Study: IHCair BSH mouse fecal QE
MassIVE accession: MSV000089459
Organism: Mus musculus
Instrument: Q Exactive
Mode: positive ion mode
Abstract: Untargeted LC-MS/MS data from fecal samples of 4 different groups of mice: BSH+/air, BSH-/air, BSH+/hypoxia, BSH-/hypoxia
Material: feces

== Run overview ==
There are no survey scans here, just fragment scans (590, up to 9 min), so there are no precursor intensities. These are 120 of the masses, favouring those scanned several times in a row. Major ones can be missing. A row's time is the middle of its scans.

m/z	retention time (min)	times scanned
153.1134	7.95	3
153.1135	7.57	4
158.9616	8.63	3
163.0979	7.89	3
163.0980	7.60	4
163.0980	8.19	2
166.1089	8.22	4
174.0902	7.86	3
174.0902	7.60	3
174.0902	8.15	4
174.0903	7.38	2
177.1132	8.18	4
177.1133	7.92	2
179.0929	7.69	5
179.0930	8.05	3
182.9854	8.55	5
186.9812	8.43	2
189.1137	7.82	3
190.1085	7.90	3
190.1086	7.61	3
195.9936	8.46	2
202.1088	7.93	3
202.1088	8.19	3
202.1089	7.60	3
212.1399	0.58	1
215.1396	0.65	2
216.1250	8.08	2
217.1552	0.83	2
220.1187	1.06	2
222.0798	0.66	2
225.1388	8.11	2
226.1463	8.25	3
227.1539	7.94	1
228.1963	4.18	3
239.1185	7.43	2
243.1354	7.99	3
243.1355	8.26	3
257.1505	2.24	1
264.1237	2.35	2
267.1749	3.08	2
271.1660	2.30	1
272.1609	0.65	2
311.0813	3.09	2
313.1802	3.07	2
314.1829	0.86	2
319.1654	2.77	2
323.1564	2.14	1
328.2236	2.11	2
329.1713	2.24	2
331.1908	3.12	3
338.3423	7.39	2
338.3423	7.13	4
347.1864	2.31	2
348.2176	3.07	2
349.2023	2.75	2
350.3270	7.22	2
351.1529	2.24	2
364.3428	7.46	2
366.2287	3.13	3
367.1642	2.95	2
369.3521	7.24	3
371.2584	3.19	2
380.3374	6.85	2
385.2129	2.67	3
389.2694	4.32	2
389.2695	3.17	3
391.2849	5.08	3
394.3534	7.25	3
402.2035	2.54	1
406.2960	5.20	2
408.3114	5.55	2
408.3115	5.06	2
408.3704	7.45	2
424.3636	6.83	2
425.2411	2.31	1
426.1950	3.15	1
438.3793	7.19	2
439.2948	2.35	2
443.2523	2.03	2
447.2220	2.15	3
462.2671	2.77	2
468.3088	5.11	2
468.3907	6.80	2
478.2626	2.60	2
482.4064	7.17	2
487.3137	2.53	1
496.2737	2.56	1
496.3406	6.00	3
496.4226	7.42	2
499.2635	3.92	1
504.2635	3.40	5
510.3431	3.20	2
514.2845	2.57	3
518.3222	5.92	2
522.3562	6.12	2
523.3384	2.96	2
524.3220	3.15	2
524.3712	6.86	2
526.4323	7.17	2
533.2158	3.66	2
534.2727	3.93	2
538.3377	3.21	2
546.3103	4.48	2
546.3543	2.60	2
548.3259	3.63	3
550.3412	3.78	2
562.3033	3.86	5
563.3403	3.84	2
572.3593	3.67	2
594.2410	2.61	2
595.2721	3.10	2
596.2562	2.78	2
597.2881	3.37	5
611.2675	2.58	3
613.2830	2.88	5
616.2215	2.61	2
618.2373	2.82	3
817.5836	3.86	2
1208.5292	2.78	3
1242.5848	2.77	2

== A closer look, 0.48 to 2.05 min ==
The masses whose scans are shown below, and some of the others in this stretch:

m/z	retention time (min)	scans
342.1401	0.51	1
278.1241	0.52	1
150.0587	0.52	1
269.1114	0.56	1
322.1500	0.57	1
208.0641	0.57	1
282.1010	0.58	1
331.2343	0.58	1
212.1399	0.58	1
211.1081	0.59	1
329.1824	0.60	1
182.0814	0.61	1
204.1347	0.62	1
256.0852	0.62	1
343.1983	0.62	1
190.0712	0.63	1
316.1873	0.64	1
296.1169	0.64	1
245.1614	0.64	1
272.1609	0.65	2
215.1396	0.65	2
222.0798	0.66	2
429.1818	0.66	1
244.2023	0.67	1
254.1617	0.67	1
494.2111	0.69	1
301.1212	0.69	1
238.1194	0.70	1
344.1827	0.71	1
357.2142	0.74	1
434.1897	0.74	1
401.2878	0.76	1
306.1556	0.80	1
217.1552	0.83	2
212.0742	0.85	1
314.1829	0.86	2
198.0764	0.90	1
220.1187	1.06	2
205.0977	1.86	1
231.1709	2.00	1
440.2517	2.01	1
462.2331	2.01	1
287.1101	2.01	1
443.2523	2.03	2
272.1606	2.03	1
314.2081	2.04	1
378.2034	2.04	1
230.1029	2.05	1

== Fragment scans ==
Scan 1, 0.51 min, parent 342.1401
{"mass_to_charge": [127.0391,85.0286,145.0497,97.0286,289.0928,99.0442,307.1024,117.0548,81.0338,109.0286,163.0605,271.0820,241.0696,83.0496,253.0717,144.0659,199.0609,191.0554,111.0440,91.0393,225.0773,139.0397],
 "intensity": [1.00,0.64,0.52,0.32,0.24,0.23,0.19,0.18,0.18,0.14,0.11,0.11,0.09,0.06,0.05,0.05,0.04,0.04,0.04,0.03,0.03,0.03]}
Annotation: Assigned product ions: 145.0497 C6H9O4+, 127.0391 C6H7O3+, 85.0286 C4H5O2+. Ion C12H24NO10+, likely [M+NH4]+ of C12H20O10; structure open. (p = 0.97)

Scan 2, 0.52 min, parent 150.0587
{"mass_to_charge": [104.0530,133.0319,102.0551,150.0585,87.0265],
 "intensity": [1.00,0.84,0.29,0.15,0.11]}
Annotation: Assigned ions: 133.0319 C5H9O2S+, 104.0530 C4H10NS+, 102.0551 C4H8NO2+, 87.0265 C4H7S+. The ion is C5H12NO2S+. (p = 1.00) Class: Carboxylic acids and derivatives.

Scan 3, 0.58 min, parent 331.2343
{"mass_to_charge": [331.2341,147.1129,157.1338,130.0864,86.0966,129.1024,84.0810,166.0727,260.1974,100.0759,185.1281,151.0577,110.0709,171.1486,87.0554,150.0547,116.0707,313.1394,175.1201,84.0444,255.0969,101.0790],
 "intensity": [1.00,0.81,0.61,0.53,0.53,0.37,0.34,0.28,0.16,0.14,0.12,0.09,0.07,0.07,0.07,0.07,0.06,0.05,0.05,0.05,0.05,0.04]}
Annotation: Fragments: 157.1338 C8H17N2O+, 147.1129 C6H15N2O2+. Level 3: related to the [M+H]+ ion of isoleucylisoleucyllysine, CCC(C)C(N)C(=O)NC(C(=O)NC(CCCCN)C(=O)O)C(C)CC, with -C3H6 (-42.0470 Da). (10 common, 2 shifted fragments) That gives C15H30N4O4 ([M+H]+). The scaffold is a hypothesis.

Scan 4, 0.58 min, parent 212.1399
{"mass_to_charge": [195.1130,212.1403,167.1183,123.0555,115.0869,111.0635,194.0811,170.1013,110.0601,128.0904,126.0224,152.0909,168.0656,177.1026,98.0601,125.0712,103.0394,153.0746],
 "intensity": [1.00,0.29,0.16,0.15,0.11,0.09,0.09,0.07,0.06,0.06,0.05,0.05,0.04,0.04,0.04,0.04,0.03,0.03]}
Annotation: Fragment formulas: 195.1130 C10H15N2O2+, 167.1183 C9H15N2O+, 123.0555 C6H7N2O+, 115.0869 C5H11N2O+. The ion is C10H18N3O2+. (p = 0.92)

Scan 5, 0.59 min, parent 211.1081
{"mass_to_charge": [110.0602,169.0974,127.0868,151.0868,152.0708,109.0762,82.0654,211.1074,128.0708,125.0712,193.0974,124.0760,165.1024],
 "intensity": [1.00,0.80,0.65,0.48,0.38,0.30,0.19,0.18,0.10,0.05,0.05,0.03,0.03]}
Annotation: Peaks explained: 169.0974 C8H13N2O2+, 151.0868 C8H11N2O+, 127.0868 C6H11N2O+, 110.0602 C6H8NO+. The ion is C10H15N2O3+. (p = 0.99)

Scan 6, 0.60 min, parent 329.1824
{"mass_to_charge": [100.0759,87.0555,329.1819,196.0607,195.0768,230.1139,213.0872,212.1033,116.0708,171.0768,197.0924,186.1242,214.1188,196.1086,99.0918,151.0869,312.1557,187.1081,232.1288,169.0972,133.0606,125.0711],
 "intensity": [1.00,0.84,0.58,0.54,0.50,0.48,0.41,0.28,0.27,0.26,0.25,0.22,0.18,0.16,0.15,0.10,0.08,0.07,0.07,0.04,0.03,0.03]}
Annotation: Fragment formulas: 230.1139 C9H16N3O4+, 213.0872 C9H13N2O4+, 196.0607 C9H10NO4+, 195.0768 C9H11N2O3+, 100.0759 C5H10NO+, 87.0555 C3H7N2O+. Ion C14H25N4O5+, likely [M+H]+ of C14H24N4O5; structure open. (p = 1.00).
Structure candidates for C14H24N4O5 [M+H]+, most likely first: 0.15 Val-Asn-Pro, CC(C)C(N)C(=O)NC(CC(N)=O)C(=O)N1CCCC1C(=O)O; 0.08 NCCCCC(=O)NC(CC(N)=O)C(=O)N1CCCC1C(=O)O (in silico); 0.77 not listed

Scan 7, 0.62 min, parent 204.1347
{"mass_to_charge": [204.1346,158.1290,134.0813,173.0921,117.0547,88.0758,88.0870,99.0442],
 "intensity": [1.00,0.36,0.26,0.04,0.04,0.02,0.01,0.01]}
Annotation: Assigned ions: 158.1290 C7H16N3O+, 134.0813 C5H12NO3+. Ion C8H18N3O3+, likely [M+H]+ of C8H17N3O3; structure open. (p = 0.80).
Structure candidates for C8H17N3O3 [M+H]+, most likely first: 0.20 CN=C(NC)NCCCC(O)C(=O)O (in silico); 0.80 not listed

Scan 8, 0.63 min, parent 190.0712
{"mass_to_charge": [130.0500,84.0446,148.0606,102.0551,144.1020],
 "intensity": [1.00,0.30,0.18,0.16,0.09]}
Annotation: Peaks explained: 148.0606 C5H10NO4+, 130.0500 C5H8NO3+, 102.0551 C4H8NO2+, 84.0446 C4H6NO+. [M+H]+ of N-acetyl-dl-glutamic acid (C7H11NO5); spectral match. CC(=O)NC(CCC(=O)O)C(=O)O

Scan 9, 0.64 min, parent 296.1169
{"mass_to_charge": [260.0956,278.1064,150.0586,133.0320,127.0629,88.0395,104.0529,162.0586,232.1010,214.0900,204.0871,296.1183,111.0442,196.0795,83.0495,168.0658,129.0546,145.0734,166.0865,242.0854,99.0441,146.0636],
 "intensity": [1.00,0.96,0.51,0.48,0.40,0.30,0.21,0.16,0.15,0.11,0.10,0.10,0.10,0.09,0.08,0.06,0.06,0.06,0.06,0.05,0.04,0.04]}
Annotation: Fragments: 278.1064 C11H20NO5S+, 260.0956 C11H18NO4S+. Ion C11H22NO6S+, likely [M+H]+ of C11H21NO6S; structure open. (p = 0.95).
Structure candidates for C11H21NO6S [M+H]+, most likely first: 0.15 CSCCC(NCC1(O)OC(C)C(O)C1O)C(=O)O (in silico); 0.04 CSCCC(NC1OC(C)C(O)C(O)C1O)C(=O)O (in silico); 0.81 not listed

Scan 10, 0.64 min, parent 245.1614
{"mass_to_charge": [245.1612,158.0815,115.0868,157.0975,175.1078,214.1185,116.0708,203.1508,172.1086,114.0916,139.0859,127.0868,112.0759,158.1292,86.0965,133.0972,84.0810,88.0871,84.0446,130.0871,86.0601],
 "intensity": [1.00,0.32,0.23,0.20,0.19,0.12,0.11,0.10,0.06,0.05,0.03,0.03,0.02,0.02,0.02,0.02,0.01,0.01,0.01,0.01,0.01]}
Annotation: Peaks explained: 214.1185 C9H16N3O3+, 175.1078 C7H15N2O3+, 158.0815 C7H12NO3+, 157.0975 C7H13N2O2+, 116.0708 C5H10NO2+, 115.0868 C5H11N2O+. Ion C10H21N4O3+, likely [M+H]+ of C10H20N4O3; structure open. (p = 0.98). Class: Carboxylic acids and derivatives.
Structure candidates for C10H20N4O3 [M+H]+, most likely first: 0.23 CN=C(NC)NCCCC(NC(C)=O)C(=O)O (in silico); 0.77 not listed

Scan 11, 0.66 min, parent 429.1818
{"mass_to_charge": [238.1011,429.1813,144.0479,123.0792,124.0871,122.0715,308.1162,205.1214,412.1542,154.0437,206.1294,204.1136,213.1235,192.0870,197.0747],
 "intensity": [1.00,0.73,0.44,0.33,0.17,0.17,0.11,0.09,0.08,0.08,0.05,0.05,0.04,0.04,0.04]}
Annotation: By mass alone: 124.0871 C6H10N3+, 122.0715 C6H8N3+. Candidate ion formulas, none certain: C18H29N4O6S+ 0.31. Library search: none.

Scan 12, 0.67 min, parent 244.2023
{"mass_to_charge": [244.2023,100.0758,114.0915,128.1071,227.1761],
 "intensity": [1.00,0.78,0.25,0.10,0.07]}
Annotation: Fragments: 227.1761 C12H23N2O2+, 128.1071 C7H14NO+, 114.0915 C6H12NO+, 100.0758 C5H10NO+. Ion C12H26N3O2+, likely [M+H]+ of C12H25N3O2; structure open. (p = 0.96).
Structure candidates for C12H25N3O2 [M+H]+, most likely first: 0.11 CCC(=O)NCCCCNCCCNC(C)=O (in silico); 0.05 CCC(=O)NCCCNCCCCNC(C)=O (in silico); 0.84 not listed

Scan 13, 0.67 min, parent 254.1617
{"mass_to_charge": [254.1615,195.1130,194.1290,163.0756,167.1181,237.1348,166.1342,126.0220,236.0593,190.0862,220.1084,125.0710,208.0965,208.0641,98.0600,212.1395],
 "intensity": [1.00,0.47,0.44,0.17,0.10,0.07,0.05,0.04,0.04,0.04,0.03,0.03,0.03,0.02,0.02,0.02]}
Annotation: Losses from the precursor: NH3 to 237.1348. Fragment formulas: 195.1130 C10H15N2O2+, 194.1290 C10H16N3O+. [M+H]+ of C11H19N5O2; a weak lead is Verpacamide A, NC(N)=NCCCC1NC(=O)C2CCCN2C1=O or something close to it. (p = 0.56) Class: Carboxylic acids and derivatives.

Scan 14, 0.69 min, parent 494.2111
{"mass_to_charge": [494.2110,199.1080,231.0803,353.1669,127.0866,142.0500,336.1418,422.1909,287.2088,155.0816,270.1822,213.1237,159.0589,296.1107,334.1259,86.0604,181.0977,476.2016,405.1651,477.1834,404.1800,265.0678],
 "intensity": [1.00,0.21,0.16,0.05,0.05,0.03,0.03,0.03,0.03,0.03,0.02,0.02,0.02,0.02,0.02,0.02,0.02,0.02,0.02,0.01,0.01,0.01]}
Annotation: Candidate ion formulas, none certain: C27H32N3O4S+ 0.80. The first would be C27H31N3O4S as [M+H]+. Under C27H32N3O4S+: assigned ions: 336.1418 C21H22NOS+, 199.1080 C9H15N2O3+, 142.0500 C6H8NO3+, 127.0866 C6H11N2O+. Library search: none.

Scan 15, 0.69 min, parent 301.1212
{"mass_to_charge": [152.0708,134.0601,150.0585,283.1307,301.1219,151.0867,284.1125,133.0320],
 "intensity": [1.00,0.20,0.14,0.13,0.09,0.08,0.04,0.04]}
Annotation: Fragment formulas: 152.0708 C8H10NO2+, 151.0867 C8H11N2O+, 150.0585 C5H12NO2S+, 134.0601 C8H8NO+. [M+H]+ of C13H20N2O4S; best candidate, uncertain: CSCCC(NCc1c(CO)cnc(C)c1O)C(=O)O. (p = 0.70).
Structure candidates for C13H20N2O4S [M+H]+, most likely first: 0.70 CSCCC(NCc1c(CO)cnc(C)c1O)C(=O)O; 0.30 not listed

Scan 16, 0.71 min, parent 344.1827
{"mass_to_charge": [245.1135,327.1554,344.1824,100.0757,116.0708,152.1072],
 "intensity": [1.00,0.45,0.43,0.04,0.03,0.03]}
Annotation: Fragments: 327.1554 C15H23N2O6+, 245.1135 C10H17N2O5+, 100.0757 C5H10NO+. Ion C15H26N3O6+, likely [M+H]+ of C15H25N3O6; structure open. (p = 0.93) Class: Carboxylic acids and derivatives.

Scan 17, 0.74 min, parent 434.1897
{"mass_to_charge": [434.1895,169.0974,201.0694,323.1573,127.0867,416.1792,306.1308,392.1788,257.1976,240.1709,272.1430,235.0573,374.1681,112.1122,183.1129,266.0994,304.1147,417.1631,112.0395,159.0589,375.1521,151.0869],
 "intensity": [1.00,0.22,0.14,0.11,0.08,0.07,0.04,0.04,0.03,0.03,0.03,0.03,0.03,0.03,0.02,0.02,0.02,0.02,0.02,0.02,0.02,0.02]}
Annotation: Losses from the precursor: H2O to 416.1792, C2H2O to 392.1788, C2H4O2 to 374.1681. Fragment formulas: 323.1573 C12H27N4O2S2+, 169.0974 C8H13N2O2+, 127.0867 C6H11N2O+. Ion C17H32N5O4S2+, likely [M+H]+ of C17H31N5O4S2; structure open. (p = 0.86)

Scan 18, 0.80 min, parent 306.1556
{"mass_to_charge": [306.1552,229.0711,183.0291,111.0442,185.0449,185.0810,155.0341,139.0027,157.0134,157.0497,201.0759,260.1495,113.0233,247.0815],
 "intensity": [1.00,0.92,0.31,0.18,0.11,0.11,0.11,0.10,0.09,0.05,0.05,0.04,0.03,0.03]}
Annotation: Peaks explained: 229.0711 C10H13O6+, 185.0810 C9H13O4+, 155.0341 C7H7O4+, 111.0442 C6H7O2+. Best ion formula, uncertain: C13H24NO7+. (p = 0.81)

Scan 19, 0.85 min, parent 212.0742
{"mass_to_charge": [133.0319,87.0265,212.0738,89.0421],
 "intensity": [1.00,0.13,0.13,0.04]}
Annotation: Fragments: 133.0319 C5H9O2S+, 87.0265 C4H7S+. Ion C10H14NO2S+, likely [M]+ of C10H14NO2S; structure open. (p = 0.88).
Structure candidates for C10H14NO2S [M]+, most likely first: 0.23 CSCCC(C(=O)O)[n+]1ccccc1 (in silico); 0.77 not listed

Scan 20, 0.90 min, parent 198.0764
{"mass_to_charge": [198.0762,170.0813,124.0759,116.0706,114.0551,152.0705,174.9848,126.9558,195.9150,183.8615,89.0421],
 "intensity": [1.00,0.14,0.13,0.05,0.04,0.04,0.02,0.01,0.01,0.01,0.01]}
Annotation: Losses from the precursor: CO to 170.0813, CH2O2 to 152.0705, C2H2O3 to 124.0759. Peaks explained: 170.0813 C8H12NO3+, 124.0759 C7H10NO+, 116.0706 C5H10NO2+. Likely Succinyl-L-proline, O=C(O)CCC(=O)N1CCCC1C(=O)O (C9H13NO5, [M+H-H2O]+). (p = 0.81).
Structure candidates for C9H13NO5 [M+H-H2O]+, most likely first: 0.81 Succinyl-L-proline, O=C(O)CCC(=O)N1CCCC1C(=O)O; 0.19 not listed

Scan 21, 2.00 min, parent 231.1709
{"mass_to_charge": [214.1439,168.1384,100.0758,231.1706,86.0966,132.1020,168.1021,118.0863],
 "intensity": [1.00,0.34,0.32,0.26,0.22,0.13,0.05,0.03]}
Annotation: Losses from the precursor: NH3 to 214.1439. [M+H]+ of C11H22N2O3; a weak lead is 2-(5-aminopentanoylamino)-4-methylpentanoic acid, CC(C)CC(NC(=O)CCCCN)C(=O)O or something close to it. (p = 0.64) Class: Carboxylic acids and derivatives.

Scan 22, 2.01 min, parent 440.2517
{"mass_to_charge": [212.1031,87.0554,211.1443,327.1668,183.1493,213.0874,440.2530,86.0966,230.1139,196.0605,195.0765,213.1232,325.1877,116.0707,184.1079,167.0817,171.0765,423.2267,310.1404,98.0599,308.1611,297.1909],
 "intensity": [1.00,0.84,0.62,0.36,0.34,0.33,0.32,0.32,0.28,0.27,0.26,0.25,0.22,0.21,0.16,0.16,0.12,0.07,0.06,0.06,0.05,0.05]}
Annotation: Best ion formula, uncertain: C20H34N5O6+. This scan alone may not settle the call. (p = 0.51)

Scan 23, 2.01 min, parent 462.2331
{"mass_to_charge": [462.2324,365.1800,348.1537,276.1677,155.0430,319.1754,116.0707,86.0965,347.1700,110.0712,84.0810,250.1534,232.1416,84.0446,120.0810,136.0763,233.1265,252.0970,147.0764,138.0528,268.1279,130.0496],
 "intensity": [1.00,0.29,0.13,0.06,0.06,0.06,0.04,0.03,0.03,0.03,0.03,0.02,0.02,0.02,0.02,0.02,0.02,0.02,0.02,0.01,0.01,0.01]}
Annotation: Assigned ions: 365.1800 C15H26N4NaO5+, 348.1537 C15H23N3NaO5+, 319.1754 C14H24N4NaO3+, 155.0430 C4H8N2NaO3+, 116.0707 C5H10NO2+, 86.0965 C5H12N+. Ion C20H33N5NaO6+, likely [M+Na]+ of C20H33N5O6; structure open. (p = 0.98)

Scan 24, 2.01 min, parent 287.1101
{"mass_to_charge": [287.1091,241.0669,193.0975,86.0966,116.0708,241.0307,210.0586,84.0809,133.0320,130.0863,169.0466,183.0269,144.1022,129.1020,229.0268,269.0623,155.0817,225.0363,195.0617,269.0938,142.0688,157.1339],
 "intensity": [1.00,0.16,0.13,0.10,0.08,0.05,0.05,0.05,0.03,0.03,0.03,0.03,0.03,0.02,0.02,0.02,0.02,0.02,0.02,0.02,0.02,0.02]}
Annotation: By mass alone: 144.1022 C7H14NO2+, 130.0863 C6H12NO2+, 116.0708 C5H10NO2+, 86.0966 C5H12N+, 84.0809 C5H10N+. No formula scored well. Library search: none.

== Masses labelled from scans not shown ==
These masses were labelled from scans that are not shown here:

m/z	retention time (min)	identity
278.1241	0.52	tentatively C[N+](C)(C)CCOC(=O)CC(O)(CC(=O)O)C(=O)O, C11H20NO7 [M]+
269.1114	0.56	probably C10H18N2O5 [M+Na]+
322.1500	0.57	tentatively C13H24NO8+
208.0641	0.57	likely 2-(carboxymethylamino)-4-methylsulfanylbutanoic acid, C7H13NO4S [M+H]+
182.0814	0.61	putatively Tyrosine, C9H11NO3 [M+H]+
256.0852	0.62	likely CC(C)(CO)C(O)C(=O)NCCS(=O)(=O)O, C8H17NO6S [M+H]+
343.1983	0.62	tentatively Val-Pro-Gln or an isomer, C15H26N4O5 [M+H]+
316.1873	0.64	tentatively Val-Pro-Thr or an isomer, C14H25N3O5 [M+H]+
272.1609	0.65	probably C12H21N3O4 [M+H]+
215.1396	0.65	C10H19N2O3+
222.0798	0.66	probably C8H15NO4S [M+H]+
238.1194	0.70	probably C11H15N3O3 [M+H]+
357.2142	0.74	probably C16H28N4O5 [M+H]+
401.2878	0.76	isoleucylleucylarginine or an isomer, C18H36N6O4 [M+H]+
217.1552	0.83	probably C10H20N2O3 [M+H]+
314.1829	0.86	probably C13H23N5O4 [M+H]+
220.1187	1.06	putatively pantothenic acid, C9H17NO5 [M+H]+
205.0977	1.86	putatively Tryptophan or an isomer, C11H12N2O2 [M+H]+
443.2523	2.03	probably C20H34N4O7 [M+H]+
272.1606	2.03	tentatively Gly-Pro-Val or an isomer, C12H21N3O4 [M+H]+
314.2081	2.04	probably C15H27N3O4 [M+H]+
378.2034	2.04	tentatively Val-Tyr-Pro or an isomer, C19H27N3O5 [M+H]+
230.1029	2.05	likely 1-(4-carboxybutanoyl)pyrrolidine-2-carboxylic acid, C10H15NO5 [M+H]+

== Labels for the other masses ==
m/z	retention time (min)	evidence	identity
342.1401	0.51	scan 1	probably C12H20O10 [M+NH4]+
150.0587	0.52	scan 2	C5H12NO2S+
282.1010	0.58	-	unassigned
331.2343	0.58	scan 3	probably C15H30N4O4 [M+H]+
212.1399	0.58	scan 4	C10H18N3O2+
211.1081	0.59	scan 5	C10H15N2O3+
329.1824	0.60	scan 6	probably C14H24N4O5 [M+H]+
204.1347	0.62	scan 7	probably C8H17N3O3 [M+H]+
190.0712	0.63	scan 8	putatively N-acetyl-dl-glutamic acid, C7H11NO5 [M+H]+
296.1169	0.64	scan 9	probably C11H21NO6S [M+H]+
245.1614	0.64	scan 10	probably C10H20N4O3 [M+H]+
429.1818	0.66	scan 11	unassigned
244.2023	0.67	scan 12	probably C12H25N3O2 [M+H]+
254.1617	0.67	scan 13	tentatively Verpacamide A or an isomer, C11H19N5O2 [M+H]+
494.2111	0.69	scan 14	unassigned
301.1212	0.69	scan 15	tentatively CSCCC(NCc1c(CO)cnc(C)c1O)C(=O)O, C13H20N2O4S [M+H]+
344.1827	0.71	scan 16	probably C15H25N3O6 [M+H]+
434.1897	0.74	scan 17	probably C17H31N5O4S2 [M+H]+
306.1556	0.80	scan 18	tentatively C13H24NO7+
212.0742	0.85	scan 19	probably C10H14NO2S [M]+
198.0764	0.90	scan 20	likely Succinyl-L-proline, C9H13NO5 [M+H-H2O]+
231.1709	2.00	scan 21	tentatively 2-(5-aminopentanoylamino)-4-methylpentanoic acid or an isomer, C11H22N2O3 [M+H]+
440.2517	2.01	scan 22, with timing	probably [M+H]+ of the molecule that gives 462.2331 (C20H33N5O6)
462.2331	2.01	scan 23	probably C20H33N5O6 [M+Na]+
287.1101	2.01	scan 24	unassigned

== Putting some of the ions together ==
- At 2.01 min, 2 masses probably come from one molecule, C20H33N5O6: 462.2331 [M+Na]+ and 440.2517 [M+H]+.